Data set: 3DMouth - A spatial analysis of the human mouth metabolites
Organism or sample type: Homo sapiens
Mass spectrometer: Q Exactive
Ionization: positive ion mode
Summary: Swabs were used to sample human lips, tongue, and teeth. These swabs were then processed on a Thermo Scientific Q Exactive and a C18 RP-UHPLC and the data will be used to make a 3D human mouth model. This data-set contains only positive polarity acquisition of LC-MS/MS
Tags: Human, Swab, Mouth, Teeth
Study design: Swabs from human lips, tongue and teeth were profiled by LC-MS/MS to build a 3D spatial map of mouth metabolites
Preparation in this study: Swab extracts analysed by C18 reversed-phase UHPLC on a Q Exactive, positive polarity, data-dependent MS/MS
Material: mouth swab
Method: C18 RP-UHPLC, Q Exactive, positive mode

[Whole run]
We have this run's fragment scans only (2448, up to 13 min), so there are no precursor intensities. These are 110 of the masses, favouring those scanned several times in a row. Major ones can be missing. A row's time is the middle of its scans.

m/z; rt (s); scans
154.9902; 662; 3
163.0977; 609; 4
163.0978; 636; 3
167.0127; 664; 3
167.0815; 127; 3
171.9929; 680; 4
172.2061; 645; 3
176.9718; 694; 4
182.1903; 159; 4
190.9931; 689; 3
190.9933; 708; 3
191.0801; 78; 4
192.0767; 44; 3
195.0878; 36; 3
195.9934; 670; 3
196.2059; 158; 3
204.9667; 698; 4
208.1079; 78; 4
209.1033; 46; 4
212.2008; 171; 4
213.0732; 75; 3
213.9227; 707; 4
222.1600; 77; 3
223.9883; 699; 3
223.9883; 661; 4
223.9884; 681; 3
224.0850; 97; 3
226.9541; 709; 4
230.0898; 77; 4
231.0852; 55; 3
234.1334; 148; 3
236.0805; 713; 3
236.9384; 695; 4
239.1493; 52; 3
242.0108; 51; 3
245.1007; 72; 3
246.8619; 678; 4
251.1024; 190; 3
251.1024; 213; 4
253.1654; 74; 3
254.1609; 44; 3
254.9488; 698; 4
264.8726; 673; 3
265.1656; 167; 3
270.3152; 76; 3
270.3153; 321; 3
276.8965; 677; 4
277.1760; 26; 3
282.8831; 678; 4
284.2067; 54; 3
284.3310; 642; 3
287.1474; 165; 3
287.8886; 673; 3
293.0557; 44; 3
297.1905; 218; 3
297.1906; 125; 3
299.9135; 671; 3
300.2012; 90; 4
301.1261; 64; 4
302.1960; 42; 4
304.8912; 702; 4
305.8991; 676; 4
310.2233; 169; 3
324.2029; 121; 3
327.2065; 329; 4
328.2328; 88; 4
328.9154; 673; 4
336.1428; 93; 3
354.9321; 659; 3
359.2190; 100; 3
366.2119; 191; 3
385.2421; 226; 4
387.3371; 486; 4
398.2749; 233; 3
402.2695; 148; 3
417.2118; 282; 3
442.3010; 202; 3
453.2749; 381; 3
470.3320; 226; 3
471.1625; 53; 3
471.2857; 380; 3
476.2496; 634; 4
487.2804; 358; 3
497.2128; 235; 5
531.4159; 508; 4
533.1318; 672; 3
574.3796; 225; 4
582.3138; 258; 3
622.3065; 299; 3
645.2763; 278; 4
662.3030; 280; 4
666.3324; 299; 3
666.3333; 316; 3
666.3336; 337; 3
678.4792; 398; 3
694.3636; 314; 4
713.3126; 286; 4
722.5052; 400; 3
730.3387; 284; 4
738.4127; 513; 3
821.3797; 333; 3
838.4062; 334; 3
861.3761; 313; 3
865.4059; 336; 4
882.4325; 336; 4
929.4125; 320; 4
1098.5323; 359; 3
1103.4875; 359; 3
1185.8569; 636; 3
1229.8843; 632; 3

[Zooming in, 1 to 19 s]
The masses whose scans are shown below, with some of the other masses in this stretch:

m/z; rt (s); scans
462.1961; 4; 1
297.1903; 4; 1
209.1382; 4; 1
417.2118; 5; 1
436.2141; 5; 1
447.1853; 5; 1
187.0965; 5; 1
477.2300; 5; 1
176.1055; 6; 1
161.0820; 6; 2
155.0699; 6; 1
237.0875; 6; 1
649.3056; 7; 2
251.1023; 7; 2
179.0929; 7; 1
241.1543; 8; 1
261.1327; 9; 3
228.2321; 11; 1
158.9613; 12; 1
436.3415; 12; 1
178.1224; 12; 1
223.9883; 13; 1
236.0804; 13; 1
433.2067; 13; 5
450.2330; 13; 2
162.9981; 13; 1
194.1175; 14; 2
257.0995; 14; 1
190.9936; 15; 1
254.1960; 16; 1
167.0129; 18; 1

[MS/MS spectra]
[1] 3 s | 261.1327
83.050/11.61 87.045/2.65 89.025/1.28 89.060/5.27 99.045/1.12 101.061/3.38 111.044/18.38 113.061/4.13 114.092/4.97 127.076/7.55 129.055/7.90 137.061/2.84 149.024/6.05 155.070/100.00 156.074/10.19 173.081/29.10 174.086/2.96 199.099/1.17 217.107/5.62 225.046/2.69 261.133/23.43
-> Probably not a sample metabolite as such: magnesium adduct ion, MgC12H19N3O2+.

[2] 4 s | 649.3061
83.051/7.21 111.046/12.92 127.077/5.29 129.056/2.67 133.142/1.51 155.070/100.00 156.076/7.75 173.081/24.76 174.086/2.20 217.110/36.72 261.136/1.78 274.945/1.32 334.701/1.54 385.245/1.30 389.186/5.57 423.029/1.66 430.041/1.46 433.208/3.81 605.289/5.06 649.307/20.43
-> Tentative composition C30H49O15+.
Chance of each structure for C30H48O15 [M+H]+:
O=C1CCCCC(=O)OCCOCCOC(=O)CCCCC(=O)OCCOCCOC(=O)CCCCC(=O)OCCOCCO1 (in silico): 22%
other: 78%
Peak formulas, by exact mass:
m/z 83.051 C5H7O+
m/z 111.046 C6H7O2+
m/z 127.077 C7H11O2+
m/z 389.186 C18H29O9+
m/z 605.289 C28H45O14+
m/z 649.307 C30H49O15+ (precursor)

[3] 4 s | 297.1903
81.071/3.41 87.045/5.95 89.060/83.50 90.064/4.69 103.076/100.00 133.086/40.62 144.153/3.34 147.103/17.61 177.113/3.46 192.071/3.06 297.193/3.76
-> Tentatively hexaethylene glycol monomethyl ether, COCCOCCOCCOCCOCCOCCO or a related isomer (C13H28O7, [M+H]+). Class: Organooxygen compounds.
Chance of each structure for C13H28O7 [M+H]+:
hexaethylene glycol monomethyl ether, COCCOCCOCCOCCOCCOCCO: 45%
other: 55%
Peak formulas, by exact mass:
m/z 87.045 C4H7O2+
m/z 89.060 C4H9O2+
m/z 103.076 C5H11O2+
m/z 147.103 C7H15O3+
m/z 297.193 C13H29O7+ (precursor)

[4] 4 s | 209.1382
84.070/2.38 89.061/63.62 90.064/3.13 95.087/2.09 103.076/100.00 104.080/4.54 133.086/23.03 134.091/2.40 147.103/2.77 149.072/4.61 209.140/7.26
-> Likely COCCOCCOCCOCCO (C9H20O5, [M+H]+). Class: Organooxygen compounds.
Chance of each structure for C9H20O5 [M+H]+:
COCCOCCOCCOCCO: 71%
other: 29%
Peak formulas, by exact mass:
m/z 89.061 C4H9O2+
m/z 103.076 C5H11O2+ (piece *CCOCCOC)
m/z 209.140 C9H21O5+ (precursor)

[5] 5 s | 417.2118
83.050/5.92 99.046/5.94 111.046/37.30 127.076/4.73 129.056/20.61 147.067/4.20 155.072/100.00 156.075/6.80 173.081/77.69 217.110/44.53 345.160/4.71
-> Likely formula C20H32O9 ([M+H]+, ion C20H33O9+).
Chance of each structure for C20H32O9 [M+H]+:
O=C1CCCCC(=O)OCCOCCOC(=O)CCCCC(=O)OCCCCO1 (in silico): 12%
CC1CCOC(=O)CCCCC(=O)OCCOCCOC(=O)CCCCC(=O)O1 (in silico): 3%
other: 85%
Peak formulas, by exact mass:
m/z 83.050 C5H7O+
m/z 99.046 C5H7O2+
m/z 111.046 C6H7O2+
m/z 127.076 C7H11O2+
m/z 129.056 C6H9O3+
m/z 147.067 C6H11O4+

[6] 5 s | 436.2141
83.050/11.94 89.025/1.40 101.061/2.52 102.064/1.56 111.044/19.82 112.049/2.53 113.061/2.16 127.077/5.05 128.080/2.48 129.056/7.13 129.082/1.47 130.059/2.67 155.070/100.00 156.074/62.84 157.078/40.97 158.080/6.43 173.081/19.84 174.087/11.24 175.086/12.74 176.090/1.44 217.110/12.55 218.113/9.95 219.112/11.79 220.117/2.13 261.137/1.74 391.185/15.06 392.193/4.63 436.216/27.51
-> Probably not a sample metabolite as such: magnesium adduct ion, MgC16H34N3O9+.

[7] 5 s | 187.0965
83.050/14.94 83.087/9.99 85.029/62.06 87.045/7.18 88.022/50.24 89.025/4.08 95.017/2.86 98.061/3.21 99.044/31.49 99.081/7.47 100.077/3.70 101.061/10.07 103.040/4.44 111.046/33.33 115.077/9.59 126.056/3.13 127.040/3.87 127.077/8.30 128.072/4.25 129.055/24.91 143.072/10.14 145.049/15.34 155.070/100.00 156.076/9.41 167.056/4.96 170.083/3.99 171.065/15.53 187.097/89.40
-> Likely formula C9H14O4 ([M+H]+, ion C9H15O4+).
Chance of each structure for C9H14O4 [M+H]+:
4-(1-methoxyethoxy)-2,5-dimethylfuran-3-one, COC(C)OC1=C(C)OC(C)C1=O: 16%
other: 84%
Peak formulas, by exact mass:
m/z 83.050 C5H7O+
m/z 83.087 C6H11+
m/z 85.029 C4H5O2+
m/z 87.045 C4H7O2+
m/z 99.044 C5H7O2+
m/z 99.081 C6H11O+
m/z 101.061 C5H9O2+
m/z 103.040 C4H7O3+
m/z 111.046 C6H7O2+
m/z 115.077 C6H11O2+
m/z 127.077 C7H11O2+
m/z 129.055 C6H9O3+
m/z 143.072 C7H11O3+
m/z 145.049 C6H9O4+
m/z 171.065 C8H11O4+
m/z 187.097 C9H15O4+ (precursor)

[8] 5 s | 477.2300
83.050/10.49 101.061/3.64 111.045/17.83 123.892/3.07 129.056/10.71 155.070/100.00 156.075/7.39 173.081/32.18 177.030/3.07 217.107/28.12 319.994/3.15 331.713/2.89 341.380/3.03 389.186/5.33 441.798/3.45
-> Likely formula C22H36O11 ([M+H]+, ion C22H37O11+).
Chance of each structure for C22H36O11 [M+H]+:
O=C1CCCCC(=O)OCCOCCOC(=O)CCCCC(=O)OCCOCCOCCO1 (in silico): 20%
other: 80%
Peak formulas, by exact mass:
m/z 83.050 C5H7O+
m/z 111.045 C6H7O2+
m/z 129.056 C6H9O3+
m/z 217.107 C10H17O5+
m/z 389.186 C18H29O9+

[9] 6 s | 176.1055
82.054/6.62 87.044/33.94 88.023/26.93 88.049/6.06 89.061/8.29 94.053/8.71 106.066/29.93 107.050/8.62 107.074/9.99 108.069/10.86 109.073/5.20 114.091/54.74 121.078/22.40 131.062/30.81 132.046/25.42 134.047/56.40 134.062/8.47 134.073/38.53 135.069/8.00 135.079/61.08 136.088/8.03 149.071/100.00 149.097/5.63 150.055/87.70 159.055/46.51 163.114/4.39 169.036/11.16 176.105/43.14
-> Tentative composition C11H14NO+. This scan alone may not settle the call. Much of the strong signal is not assigned to this ion.

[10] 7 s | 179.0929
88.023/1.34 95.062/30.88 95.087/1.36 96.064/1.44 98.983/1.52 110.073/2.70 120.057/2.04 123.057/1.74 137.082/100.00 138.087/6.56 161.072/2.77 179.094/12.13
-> Likely formula C8H10N4O ([M+H]+, ion C8H11N4O+).
Peak formulas, by exact mass:
m/z 95.062 C5H7N2+
m/z 137.082 C6H9N4+
m/z 179.094 C8H11N4O+ (precursor)

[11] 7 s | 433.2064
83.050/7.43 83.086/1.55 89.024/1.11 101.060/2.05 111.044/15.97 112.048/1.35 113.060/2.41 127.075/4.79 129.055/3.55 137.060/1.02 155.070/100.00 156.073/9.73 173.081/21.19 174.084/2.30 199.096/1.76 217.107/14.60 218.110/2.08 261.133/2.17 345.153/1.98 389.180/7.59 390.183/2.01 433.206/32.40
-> Tentatively 1,4,7,14,17,20-hexaoxacyclohexacosane-8,13,21,26-tetrone, O=C1CCCCC(=O)OCCOCCOC(=O)CCCCC(=O)OCCOCCO1 (C20H32O10, [M+H]+).
Chance of each structure for C20H32O10 [M+H]+:
1,4,7,14,17,20-hexaoxacyclohexacosane-8,13,21,26-tetrone, O=C1CCCCC(=O)OCCOCCOC(=O)CCCCC(=O)OCCOCCO1: 67%
other: 33%
Peak formulas, by exact mass:
m/z 83.050 C5H7O+
m/z 111.044 C6H7O2+
m/z 127.075 C7H11O2+
m/z 217.107 C10H17O5+
m/z 389.180 C18H29O9+
m/z 433.206 C20H33O10+ (precursor)

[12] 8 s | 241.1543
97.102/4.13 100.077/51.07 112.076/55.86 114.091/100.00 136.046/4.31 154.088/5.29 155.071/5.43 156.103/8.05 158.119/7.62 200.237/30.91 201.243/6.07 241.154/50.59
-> Likely formula C12H20N2O3 ([M+H]+, ion C12H21N2O3+).
Peak formulas, by exact mass:
m/z 97.102 C7H13+
m/z 100.077 C5H10NO+
m/z 112.076 C6H10NO+
m/z 114.091 C6H12NO+
m/z 154.088 C8H12NO2+
m/z 156.103 C8H14NO2+
m/z 158.119 C8H16NO2+
m/z 241.154 C12H21N2O3+ (precursor)

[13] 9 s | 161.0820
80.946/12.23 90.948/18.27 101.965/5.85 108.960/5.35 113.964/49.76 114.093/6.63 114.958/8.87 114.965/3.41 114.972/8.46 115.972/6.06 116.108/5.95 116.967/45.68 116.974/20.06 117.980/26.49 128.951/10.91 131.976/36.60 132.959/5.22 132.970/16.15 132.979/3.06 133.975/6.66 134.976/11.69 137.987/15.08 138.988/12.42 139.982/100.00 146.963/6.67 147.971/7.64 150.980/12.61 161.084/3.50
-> Likely inorganic or metal-containing ion.

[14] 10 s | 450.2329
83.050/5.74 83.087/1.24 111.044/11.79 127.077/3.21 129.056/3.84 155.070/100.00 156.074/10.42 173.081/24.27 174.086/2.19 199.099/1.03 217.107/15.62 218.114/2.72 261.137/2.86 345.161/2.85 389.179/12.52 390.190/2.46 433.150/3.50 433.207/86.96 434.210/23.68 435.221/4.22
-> Likely 1,4,7,14,17,20-hexaoxacyclohexacosane-8,13,21,26-tetrone, O=C1CCCCC(=O)OCCOCCOC(=O)CCCCC(=O)OCCOCCO1 (C20H32O10, [M+NH4]+). Class: Carboxylic acids and derivatives.
Chance of each structure for C20H32O10 [M+NH4]+:
1,4,7,14,17,20-hexaoxacyclohexacosane-8,13,21,26-tetrone, O=C1CCCCC(=O)OCCOCCOC(=O)CCCCC(=O)OCCOCCO1: 74%
other: 26%
Peak formulas, by exact mass:
m/z 83.050 C5H7O+
m/z 111.044 C6H7O2+
m/z 217.107 C10H17O5+
m/z 389.179 C18H29O9+
m/z 433.207 C20H33O10+

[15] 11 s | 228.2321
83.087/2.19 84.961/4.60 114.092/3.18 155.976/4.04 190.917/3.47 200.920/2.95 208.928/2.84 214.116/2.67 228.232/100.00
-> Tentative composition C14H30NO+. This scan alone may not settle the call.

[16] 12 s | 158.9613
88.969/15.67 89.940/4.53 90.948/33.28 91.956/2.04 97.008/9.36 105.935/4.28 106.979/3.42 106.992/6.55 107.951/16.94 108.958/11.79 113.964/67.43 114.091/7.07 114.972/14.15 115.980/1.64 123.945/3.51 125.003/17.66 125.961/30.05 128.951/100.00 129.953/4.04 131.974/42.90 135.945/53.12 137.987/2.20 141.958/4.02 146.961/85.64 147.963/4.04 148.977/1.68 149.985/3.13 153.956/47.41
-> Likely salt cluster ion.

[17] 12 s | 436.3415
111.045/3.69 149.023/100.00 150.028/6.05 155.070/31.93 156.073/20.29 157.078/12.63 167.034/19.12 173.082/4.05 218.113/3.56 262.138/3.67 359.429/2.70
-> Likely formula C26H42O4 ([M+NH4]+, ion C26H46NO4+). Class: Benzene and substituted derivatives. This scan alone may not settle the call.
Chance of each structure for C26H42O4 [M+NH4]+:
Dinonyl phthalate, CCCCCCCCCOC(=O)c1ccccc1C(=O)OCCCCCCCCC: 7%
dinonan-2-yl benzene-1,3-dicarboxylate, CCCCCCCC(C)OC(=O)c1cccc(C(=O)OC(C)CCCCCCC)c1: 3%
other: 90%
Peak formulas, by exact mass:
m/z 149.023 C8H5O3+
m/z 167.034 C8H7O4+

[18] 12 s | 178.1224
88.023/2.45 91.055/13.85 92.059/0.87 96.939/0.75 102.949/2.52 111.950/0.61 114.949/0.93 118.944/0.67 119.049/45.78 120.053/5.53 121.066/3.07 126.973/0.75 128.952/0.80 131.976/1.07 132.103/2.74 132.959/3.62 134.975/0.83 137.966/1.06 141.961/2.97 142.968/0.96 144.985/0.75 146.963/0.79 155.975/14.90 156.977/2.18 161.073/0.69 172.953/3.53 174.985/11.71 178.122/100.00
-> The ion is C11H16NO+. This scan alone may not settle the call.
Peak formulas, by exact mass:
m/z 91.055 C7H7+
m/z 119.049 C8H7O+
m/z 121.066 C8H9O+
m/z 178.122 C11H16NO+ (precursor)

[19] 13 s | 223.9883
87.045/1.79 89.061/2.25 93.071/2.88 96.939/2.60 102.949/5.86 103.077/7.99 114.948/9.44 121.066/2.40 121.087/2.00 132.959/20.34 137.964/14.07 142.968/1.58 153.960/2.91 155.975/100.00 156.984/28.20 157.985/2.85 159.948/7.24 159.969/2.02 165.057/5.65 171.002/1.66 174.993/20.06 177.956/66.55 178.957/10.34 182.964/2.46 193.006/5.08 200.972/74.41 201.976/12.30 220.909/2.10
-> Likely inorganic or metal-containing ion.

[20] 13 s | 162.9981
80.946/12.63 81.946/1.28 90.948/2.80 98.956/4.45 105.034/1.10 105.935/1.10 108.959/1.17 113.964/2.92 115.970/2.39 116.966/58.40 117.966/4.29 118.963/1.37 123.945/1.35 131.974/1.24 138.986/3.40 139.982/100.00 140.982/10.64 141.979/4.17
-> Likely inorganic or metal-containing ion.

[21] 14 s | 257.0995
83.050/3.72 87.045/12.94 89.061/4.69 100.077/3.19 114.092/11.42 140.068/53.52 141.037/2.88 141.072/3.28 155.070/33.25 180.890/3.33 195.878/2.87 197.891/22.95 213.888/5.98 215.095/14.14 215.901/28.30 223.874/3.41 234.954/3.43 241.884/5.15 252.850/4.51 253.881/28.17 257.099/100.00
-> The ion is C10H18NaO6+. Another ion of the same compound would help confirm this. Much of the strong signal is not assigned to this ion.

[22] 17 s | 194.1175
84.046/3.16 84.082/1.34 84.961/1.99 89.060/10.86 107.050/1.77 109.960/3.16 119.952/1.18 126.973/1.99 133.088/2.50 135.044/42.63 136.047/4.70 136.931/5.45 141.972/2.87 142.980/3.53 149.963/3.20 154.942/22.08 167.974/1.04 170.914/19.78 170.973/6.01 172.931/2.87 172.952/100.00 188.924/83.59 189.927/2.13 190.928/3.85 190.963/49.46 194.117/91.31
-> The ion is C11H16NO2+. This scan alone may not settle the call. Much of the strong signal is not assigned to this ion.

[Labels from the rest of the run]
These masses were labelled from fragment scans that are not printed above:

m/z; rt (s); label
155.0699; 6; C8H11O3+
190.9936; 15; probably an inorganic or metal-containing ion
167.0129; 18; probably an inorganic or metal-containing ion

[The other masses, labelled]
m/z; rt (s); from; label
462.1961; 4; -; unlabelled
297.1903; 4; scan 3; tentatively hexaethylene glycol monomethyl ether or an isomer, C13H28O7 [M+H]+, usually a lab contaminant
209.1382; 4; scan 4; likely COCCOCCOCCOCCO, C9H20O5 [M+H]+, usually a lab contaminant
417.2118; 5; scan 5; probably C20H32O9 [M+H]+
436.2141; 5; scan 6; probably a magnesium adduct ion
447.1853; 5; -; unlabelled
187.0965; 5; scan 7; probably C9H14O4 [M+H]+
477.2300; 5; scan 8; probably C22H36O11 [M+H]+
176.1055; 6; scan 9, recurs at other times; tentatively C11H14NO+ (the spectrum may be mixed) (perhaps background, or a peak's tail)
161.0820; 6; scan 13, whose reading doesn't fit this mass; unlabelled
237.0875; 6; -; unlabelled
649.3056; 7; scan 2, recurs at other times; tentatively C30H49O15+ (perhaps background, or a peak's tail)
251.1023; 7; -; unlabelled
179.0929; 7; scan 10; probably C8H10N4O [M+H]+
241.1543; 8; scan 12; probably C12H20N2O3 [M+H]+
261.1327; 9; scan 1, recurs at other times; probably a magnesium adduct ion (perhaps background, or a peak's tail)
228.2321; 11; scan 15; tentatively C14H30NO+
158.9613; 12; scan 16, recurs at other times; probably a salt cluster ion (perhaps background, or a peak's tail)
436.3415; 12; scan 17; probably C26H42O4 [M+NH4]+
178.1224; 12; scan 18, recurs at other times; probably C11H16NO+ (perhaps background, or a peak's tail)
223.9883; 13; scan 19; probably an inorganic or metal-containing ion
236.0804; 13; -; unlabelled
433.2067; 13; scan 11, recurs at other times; tentatively 1,4,7,14,17,20-hexaoxacyclohexacosane-8,13,21,26-tetrone, C20H32O10 [M+H]+, usually a lab contaminant (perhaps background, or a peak's tail)
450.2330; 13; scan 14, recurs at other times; likely 1,4,7,14,17,20-hexaoxacyclohexacosane-8,13,21,26-tetrone, C20H32O10 [M+NH4]+, usually a lab contaminant (perhaps background, or a peak's tail)
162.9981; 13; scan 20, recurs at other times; probably an inorganic or metal-containing ion (perhaps background, or a peak's tail)
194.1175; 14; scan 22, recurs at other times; probably C11H16NO2+ (the spectrum may be mixed) (perhaps background, or a peak's tail)
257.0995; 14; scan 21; probably C10H18NaO6+ (the spectrum may be mixed)
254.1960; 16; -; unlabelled